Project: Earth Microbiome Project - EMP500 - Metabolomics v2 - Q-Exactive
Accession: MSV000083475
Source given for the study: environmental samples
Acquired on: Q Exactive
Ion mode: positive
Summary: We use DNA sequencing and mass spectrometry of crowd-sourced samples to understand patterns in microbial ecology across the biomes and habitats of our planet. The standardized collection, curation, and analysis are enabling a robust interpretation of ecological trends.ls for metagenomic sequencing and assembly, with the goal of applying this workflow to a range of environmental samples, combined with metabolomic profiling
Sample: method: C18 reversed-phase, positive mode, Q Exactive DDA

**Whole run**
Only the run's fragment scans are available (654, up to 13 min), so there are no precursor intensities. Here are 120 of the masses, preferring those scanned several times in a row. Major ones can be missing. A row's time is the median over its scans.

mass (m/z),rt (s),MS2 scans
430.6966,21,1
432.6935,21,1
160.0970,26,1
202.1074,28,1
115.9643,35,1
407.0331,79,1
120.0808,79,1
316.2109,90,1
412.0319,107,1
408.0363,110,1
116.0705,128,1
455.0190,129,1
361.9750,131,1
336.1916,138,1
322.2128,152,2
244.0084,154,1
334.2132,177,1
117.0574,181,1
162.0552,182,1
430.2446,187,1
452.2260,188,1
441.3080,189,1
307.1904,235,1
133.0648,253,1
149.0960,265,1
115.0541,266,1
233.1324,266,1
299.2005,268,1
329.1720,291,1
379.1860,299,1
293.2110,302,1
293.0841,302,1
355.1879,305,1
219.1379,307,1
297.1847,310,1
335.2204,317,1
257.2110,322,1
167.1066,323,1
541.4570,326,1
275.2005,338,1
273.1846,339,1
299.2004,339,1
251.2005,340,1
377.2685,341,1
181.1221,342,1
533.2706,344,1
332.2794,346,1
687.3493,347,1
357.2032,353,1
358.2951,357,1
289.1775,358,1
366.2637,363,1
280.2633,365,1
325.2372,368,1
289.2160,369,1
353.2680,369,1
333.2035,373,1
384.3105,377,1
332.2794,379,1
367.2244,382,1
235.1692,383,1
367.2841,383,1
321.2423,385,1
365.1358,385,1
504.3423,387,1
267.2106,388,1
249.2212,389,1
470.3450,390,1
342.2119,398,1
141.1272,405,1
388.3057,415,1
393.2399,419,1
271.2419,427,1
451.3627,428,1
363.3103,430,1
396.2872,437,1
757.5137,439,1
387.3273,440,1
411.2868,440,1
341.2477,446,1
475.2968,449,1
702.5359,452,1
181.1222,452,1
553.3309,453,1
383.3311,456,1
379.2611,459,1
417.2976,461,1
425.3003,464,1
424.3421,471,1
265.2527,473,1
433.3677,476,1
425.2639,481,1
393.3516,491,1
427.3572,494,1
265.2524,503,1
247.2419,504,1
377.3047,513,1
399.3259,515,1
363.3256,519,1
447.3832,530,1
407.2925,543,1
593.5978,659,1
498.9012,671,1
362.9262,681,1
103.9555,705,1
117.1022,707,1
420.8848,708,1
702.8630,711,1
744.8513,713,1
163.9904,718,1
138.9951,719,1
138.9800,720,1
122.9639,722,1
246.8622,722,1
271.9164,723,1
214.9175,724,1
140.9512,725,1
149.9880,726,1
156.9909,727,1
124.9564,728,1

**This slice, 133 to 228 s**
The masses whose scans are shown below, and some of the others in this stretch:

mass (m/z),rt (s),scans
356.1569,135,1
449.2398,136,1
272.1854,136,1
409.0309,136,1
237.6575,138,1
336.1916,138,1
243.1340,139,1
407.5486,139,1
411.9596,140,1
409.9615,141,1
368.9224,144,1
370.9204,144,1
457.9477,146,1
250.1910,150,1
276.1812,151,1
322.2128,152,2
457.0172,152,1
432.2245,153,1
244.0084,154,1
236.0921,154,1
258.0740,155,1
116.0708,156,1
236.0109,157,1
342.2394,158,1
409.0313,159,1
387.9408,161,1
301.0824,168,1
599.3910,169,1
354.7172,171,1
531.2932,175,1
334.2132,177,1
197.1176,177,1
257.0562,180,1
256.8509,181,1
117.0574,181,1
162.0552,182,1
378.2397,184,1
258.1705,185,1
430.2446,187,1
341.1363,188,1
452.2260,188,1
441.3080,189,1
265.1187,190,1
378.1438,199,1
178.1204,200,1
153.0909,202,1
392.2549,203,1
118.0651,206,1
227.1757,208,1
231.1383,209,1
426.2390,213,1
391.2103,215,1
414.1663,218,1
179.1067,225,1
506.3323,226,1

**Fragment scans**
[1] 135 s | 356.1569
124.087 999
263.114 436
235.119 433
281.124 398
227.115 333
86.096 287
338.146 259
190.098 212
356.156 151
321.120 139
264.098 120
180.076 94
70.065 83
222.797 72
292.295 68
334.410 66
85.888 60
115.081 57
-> Likely formula C14H21N5O6 ([M+H]+, ion C14H22N5O6+). Confidence 1.00.
Chance of each structure for C14H21N5O6 [M+H]+: Cn1cnc(CC(NC(=O)C(N)CCC(=O)O)C(=O)NCC(=O)O)c1 (in silico) 0.18; something else 0.82
Annotated peaks: m/z 70.065 C4H8N+; m/z 86.096 C5H12N+; m/z 124.087 C6H10N3+; m/z 180.076 C8H10N3O2+; m/z 190.098 C10H12N3O+; m/z 235.119 C11H15N4O2+; m/z 263.114 C12H15N4O3+; m/z 264.098 C12H14N3O4+; m/z 281.124 C12H17N4O4+; m/z 321.120 C14H17N4O5+; m/z 338.146 C14H20N5O5+; m/z 356.156 precursor

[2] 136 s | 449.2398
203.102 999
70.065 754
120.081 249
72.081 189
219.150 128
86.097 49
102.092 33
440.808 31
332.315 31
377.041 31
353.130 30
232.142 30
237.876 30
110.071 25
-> Likely formula C22H32N4O6 ([M+H]+, ion C22H33N4O6+). Confidence 0.99. Class: Polypeptides.
Chance of each structure for C22H32N4O6 [M+H]+: CC(C)C(N)C(=O)NC(Cc1ccccc1)C(=O)N1CCCC1C(=O)NC(CO)C(=O)O (in silico) 0.21; something else 0.79
Annotated peaks: m/z 70.065 C4H8N+; m/z 72.081 C4H10N+; m/z 86.097 C5H12N+; m/z 120.081 C8H10N+; m/z 203.102 C8H15N2O4+; m/z 219.150 C13H19N2O+

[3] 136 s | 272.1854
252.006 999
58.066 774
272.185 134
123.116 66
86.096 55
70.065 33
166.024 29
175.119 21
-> Likely formula C14H25NO4 ([M+H]+, ion C14H26NO4+). Some main peaks are unassigned, so the spectrum may be mixed.

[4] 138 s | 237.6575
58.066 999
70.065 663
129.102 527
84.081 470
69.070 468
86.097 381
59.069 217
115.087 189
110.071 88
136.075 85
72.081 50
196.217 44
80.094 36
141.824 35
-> Formula: undetermined. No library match.

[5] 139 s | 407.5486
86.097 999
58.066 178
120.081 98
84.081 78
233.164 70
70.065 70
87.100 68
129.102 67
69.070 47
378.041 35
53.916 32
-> Fragments with one fitting formula: 129.102 C6H13N2O+, 120.081 C8H10N+, 86.097 C5H12N+, 84.081 C5H10N+, 70.065 C4H8N+, 58.066 C3H8N+. Formula: undetermined. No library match.

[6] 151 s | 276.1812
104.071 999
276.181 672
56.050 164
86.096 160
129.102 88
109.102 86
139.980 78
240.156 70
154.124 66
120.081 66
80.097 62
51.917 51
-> Fragments with one fitting formula: 109.102 C8H13+, 104.071 C4H10NO2+, 86.096 C5H12N+, 56.050 C3H6N+. Formula candidates: C13H26NO5+ 0.34. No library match.

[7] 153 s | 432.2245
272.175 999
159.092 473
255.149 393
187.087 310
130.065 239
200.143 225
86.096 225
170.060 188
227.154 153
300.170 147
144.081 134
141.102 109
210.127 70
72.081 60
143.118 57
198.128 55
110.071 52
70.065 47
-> Likely formula C21H29N5O5 ([M+H]+, ion C21H30N5O5+). Confidence 0.99. Class: Polypeptides.
Annotated peaks: m/z 70.065 C4H8N+; m/z 72.081 C4H10N+; m/z 86.096 C5H12N+; m/z 110.071 C5H8N3+; m/z 130.065 C9H8N+; m/z 141.102 C7H13N2O+; m/z 143.118 C7H15N2O+; m/z 144.081 C10H10N+; m/z 159.092 C10H11N2+; m/z 170.060 C11H8NO+; m/z 187.087 C11H11N2O+; m/z 198.128 C14H16N+; m/z 200.143 C14H18N+; m/z 210.127 C15H16N+; m/z 227.154 C15H19N2+; m/z 255.149 C16H19N2O+; m/z 272.175 C16H22N3O+; m/z 300.170 C17H22N3O2+

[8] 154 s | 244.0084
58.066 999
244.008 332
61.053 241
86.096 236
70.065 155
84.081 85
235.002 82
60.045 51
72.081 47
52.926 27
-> Fragments with one fitting formula: 60.045 C2H6NO+. Formula: undetermined. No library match.

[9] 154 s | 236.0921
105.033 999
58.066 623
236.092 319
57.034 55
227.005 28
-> Formula candidates: C12H14NO4+ 0.80. The first would be C12H13NO4 as [M+H]+. Assuming C12H14NO4+: fragment formulas: 105.033 C7H5O+, 58.066 C3H8N+, 57.034 C3H5O+. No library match.

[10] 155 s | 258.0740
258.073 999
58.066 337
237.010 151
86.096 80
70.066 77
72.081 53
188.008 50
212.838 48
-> Fragments with one fitting formula: 86.096 C5H12N+, 72.081 C4H10N+, 70.066 C4H8N+, 58.066 C3H8N+. Formula: undetermined. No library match.

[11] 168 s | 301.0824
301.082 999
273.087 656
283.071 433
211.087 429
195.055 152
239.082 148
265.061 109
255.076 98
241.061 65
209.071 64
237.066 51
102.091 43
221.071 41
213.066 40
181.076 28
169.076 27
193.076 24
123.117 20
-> Likely formula C15H12N2O5 ([M+H]+, ion C15H13N2O5+). Confidence 0.98. Class: Harmala alkaloids.
Chance of each structure for C15H12N2O5 [M+H]+: O=C(O)CC(O)c1nc(C(=O)O)cc2c1[nH]c1ccccc12 (in silico) 0.19; O=C(O)c1cc2c([nH]c3ccccc32)c(CC(O)C(=O)O)n1 (in silico) 0.03; something else 0.78
Annotated peaks: m/z 169.076 C11H9N2+; m/z 181.076 C12H9N2+; m/z 195.055 C12H7N2O+; m/z 209.071 C13H9N2O+; m/z 211.087 C13H11N2O+; m/z 213.066 C12H9N2O2+; m/z 221.071 C14H9N2O+; m/z 237.066 C14H9N2O2+; m/z 239.082 C14H11N2O2+; m/z 241.061 C13H9N2O3+; m/z 255.076 C14H11N2O3+; m/z 265.061 C15H9N2O3+; m/z 273.087 C14H13N2O4+; m/z 283.071 C15H11N2O4+; m/z 301.082 precursor

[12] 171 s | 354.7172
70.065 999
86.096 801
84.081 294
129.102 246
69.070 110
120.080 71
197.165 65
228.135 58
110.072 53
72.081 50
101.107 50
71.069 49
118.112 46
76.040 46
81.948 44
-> Fragments with one fitting formula: 129.102 C6H13N2O+, 120.080 C8H10N+, 110.072 C5H8N3+, 101.107 C5H13N2+, 86.096 C5H12N+, 84.081 C5H10N+, 72.081 C4H10N+, 70.065 C4H8N+, 69.070 C5H9+. Formula: undetermined. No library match.

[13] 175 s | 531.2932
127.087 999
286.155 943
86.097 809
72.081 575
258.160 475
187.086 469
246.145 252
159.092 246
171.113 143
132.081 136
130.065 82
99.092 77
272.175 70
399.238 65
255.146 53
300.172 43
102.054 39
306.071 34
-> Likely formula C26H38N6O6 ([M+H]+, ion C26H39N6O6+). Confidence 0.99. Class: Polypeptides.
Annotated peaks: m/z 72.081 C4H10N+; m/z 86.097 C5H12N+; m/z 99.092 C5H11N2+; m/z 127.087 C6H11N2O+; m/z 130.065 C9H8N+; m/z 132.081 C9H10N+; m/z 159.092 C10H11N2+; m/z 171.113 C8H15N2O2+; m/z 187.086 C11H11N2O+; m/z 246.145 C10H20N3O4+; m/z 258.160 C15H20N3O+; m/z 272.175 C16H22N3O+; m/z 286.155 C16H20N3O2+; m/z 399.238 C22H31N4O3+

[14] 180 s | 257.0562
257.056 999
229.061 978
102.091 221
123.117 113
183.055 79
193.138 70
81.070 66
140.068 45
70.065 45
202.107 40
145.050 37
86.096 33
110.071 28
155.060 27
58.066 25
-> Likely formula C13H8N2O4 ([M+H]+, ion C13H9N2O4+). Confidence 0.85.
Chance of each structure for C13H8N2O4 [M+H]+: Phenacein, O=C(O)c1cc(=O)cc2[nH]c3c(O)cccc3nc1-2 0.12; 9H-pyrido[3,4-b]indole-1,3-dicarboxylic acid, O=C(O)c1cc2c([nH]c3ccccc32)c(C(=O)O)n1 (in silico) 0.05; something else 0.83
Annotated peaks: m/z 183.055 C11H7N2O+; m/z 229.061 C12H9N2O3+; m/z 257.056 precursor

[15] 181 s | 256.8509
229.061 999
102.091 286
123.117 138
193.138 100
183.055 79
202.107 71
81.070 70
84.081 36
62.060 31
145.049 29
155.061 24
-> Formula: undetermined. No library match.

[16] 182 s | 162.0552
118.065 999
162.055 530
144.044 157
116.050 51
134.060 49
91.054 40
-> Putatively Indole-3-carboxylic acid (C9H7NO2, [M+H]+): c1(C(=O)O)c[nH]c2ccccc12 No standard was run, so an isomer is possible. Class: Indoles and derivatives.
Annotated peaks: m/z 91.054 C7H7+; m/z 116.050 C8H6N+; m/z 118.065 C8H8N+; m/z 134.060 C8H8NO+; m/z 144.044 C9H6NO+; m/z 162.055 precursor

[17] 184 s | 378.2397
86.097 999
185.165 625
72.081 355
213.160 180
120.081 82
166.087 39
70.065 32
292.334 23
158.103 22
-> Likely formula C20H31N3O4 ([M+H]+, ion C20H32N3O4+). Confidence 1.00. Class: Polypeptides.
Chance of each structure for C20H31N3O4 [M+H]+: Ile-Val-Phe, CCC(C)C(N)C(=O)NC(C(=O)NC(Cc1ccccc1)C(=O)O)C(C)C 0.44; Leu-Val-Phe, CC(C)CC(N)C(=O)NC(C(=O)NC(Cc1ccccc1)C(=O)O)C(C)C 0.04; Val-Ile-Phe, CCC(C)C(NC(=O)C(N)C(C)C)C(=O)NC(Cc1ccccc1)C(=O)O 0.03; something else 0.49
Annotated peaks: m/z 72.081 C4H10N+; m/z 86.097 C5H12N+; m/z 120.081 C8H10N+; m/z 185.165 C10H21N2O+; m/z 213.160 C11H21N2O2+

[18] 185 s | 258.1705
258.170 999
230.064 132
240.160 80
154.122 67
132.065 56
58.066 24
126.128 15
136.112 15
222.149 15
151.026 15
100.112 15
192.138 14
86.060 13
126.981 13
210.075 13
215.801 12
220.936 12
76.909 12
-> Neutral losses: H2O to 240.160, 2 H2O to 222.149, C5H8O4 to 126.128. Fragments with one fitting formula: 154.122 C9H16NO+, 136.112 C9H14N+, 132.065 C5H10NO3+, 126.128 C8H16N+, 100.112 C6H14N+, 86.060 C4H8NO+, 58.066 C3H8N+. Formula: undetermined. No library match.

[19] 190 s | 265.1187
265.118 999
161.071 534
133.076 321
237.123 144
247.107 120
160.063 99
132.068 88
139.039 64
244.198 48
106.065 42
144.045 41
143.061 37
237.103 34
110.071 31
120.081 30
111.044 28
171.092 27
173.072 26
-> Neutral losses: H2O to 247.107, CO to 237.123, C5H8O4 to 133.076. Formula candidates: C13H17N2O4+ 0.89. The first would be C13H16N2O4 as [M+H]+. Assuming C13H17N2O4+: assigned ions: 247.107 C13H15N2O3+, 237.123 C12H17N2O3+, 171.092 C11H11N2+, 161.071 C9H9N2O+, 144.045 C9H6NO+, 143.061 C9H7N2+, 139.039 C7H7O3+, 133.076 C8H9N2+, 120.081 C8H10N+, 111.044 C6H7O2+, 106.065 C7H8N+. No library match.

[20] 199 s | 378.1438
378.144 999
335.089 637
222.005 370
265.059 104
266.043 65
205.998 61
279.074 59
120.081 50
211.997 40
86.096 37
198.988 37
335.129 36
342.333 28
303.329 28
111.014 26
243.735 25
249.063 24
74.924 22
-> Fragments with one fitting formula: 120.081 C8H10N+, 86.096 C5H12N+. Formula: undetermined. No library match.

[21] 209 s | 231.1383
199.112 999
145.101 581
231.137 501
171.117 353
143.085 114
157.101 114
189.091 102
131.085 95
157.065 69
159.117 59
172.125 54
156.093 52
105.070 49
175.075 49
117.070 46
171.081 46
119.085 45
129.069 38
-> Composition C15H19O2+; not identified further. Confidence 1.00.
Annotated peaks: m/z 105.070 C8H9+; m/z 117.070 C9H9+; m/z 119.085 C9H11+; m/z 131.085 C10H11+; m/z 143.085 C11H11+; m/z 145.101 C11H13+; m/z 157.065 C11H9O+; m/z 157.101 C12H13+; m/z 159.117 C12H15+; m/z 171.081 C12H11O+; m/z 171.117 C13H15+; m/z 175.075 C11H11O2+; m/z 189.091 C12H13O2+; m/z 199.112 C14H15O+; m/z 231.137 precursor

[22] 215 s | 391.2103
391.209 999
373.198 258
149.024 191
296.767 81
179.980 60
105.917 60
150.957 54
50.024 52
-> Likely formula C20H32O6 ([M+Na]+, ion C20H32NaO6+). This scan alone may not settle the call. Confidence 0.85.
Annotated peaks: m/z 149.024 C8H5O3+; m/z 373.198 C20H30NaO5+; m/z 391.209 precursor

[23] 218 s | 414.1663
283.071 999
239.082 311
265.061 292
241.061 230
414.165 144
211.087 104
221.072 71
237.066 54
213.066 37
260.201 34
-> Likely formula C21H23N3O6 ([M+H]+, ion C21H24N3O6+). Confidence 0.93. Class: Harmala alkaloids.
Chance of each structure for C21H23N3O6 [M+H]+: CC(C)CC(NC(=O)CC(O)c1nc(C(=O)O)cc2c1[nH]c1ccccc12)C(=O)O (in silico) 0.15; CCC(C)C(NC(=O)CC(O)c1nc(C(=O)O)cc2c1[nH]c1ccccc12)C(=O)O (in silico) 0.03; something else 0.82
Annotated peaks: m/z 211.087 C13H11N2O+; m/z 221.072 C14H9N2O+; m/z 237.066 C14H9N2O2+; m/z 239.082 C14H11N2O2+; m/z 241.061 C13H9N2O3+; m/z 265.061 C15H9N2O3+; m/z 283.071 C15H11N2O4+; m/z 414.165 precursor

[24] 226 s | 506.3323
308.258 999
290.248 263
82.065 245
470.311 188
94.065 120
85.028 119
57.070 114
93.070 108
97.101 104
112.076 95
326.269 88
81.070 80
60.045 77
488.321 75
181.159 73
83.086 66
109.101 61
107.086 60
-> Likely formula C25H47NO9 ([M+H]+, ion C25H48NO9+). Confidence 0.90.
Annotated peaks: m/z 57.070 C4H9+; m/z 60.045 C2H6NO+; m/z 81.070 C6H9+; m/z 82.065 C5H8N+; m/z 83.086 C6H11+; m/z 85.028 C4H5O2+; m/z 93.070 C7H9+; m/z 94.065 C6H8N+; m/z 97.101 C7H13+; m/z 107.086 C8H11+; m/z 109.101 C8H13+; m/z 112.076 C6H10NO+; m/z 181.159 C12H21O+; m/z 308.258 C19H34NO2+; m/z 326.269 C19H36NO3+; m/z 470.311 C25H44NO7+; m/z 488.321 C25H46NO8+

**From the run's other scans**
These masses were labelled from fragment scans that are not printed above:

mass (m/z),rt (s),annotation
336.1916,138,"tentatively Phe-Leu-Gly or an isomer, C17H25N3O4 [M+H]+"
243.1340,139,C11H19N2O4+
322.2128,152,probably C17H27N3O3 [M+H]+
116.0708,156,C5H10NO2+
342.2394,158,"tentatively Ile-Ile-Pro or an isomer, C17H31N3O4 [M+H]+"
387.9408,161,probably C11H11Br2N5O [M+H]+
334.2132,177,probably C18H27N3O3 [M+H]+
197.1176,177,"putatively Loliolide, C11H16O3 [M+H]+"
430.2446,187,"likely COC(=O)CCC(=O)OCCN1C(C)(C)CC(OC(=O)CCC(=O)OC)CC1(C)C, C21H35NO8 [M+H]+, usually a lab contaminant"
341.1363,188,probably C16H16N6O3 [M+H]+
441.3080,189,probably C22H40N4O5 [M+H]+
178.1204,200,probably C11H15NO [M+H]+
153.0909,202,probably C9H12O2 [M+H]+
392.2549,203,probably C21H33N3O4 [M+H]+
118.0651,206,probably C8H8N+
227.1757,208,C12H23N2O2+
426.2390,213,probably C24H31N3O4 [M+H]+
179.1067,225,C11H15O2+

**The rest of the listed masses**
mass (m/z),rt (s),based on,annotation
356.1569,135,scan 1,probably C14H21N5O6 [M+H]+
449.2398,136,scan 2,probably C22H32N4O6 [M+H]+
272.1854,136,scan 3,probably C14H25NO4 [M+H]+ (the spectrum may be mixed)
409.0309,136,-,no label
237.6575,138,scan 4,no label
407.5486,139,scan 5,no label
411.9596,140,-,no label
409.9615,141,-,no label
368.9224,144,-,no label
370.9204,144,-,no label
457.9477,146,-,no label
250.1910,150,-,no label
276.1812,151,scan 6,no label
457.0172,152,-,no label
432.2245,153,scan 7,probably C21H29N5O5 [M+H]+
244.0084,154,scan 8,no label
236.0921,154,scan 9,no label
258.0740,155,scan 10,no label
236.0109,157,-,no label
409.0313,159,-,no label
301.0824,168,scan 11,probably C15H12N2O5 [M+H]+
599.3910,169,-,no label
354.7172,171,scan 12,no label
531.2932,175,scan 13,probably C26H38N6O6 [M+H]+
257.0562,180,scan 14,probably C13H8N2O4 [M+H]+
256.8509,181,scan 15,no label
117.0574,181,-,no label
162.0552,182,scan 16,"putatively Indole-3-carboxylic acid, C9H7NO2 [M+H]+"
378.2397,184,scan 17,probably C20H31N3O4 [M+H]+
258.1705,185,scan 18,no label
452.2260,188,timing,"probably [M+Na]+ of the molecule that gives 430.2446 (C21H35NO8), usually a lab contaminant"
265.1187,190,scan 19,no label
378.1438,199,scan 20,no label
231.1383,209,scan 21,C15H19O2+
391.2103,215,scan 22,probably C20H32O6 [M+Na]+
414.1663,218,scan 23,probably C21H23N3O6 [M+H]+
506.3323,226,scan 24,probably C25H47NO9 [M+H]+

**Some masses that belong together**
- At 187 s, 2 masses probably come from one molecule, likely COC(=O)CCC(=O)OCCN1C(C)(C)CC(OC(=O)CCC(=O)OC)CC1(C)C (C21H35NO8), usually a lab contaminant: 430.2446 [M+H]+ and 452.2260 [M+Na]+.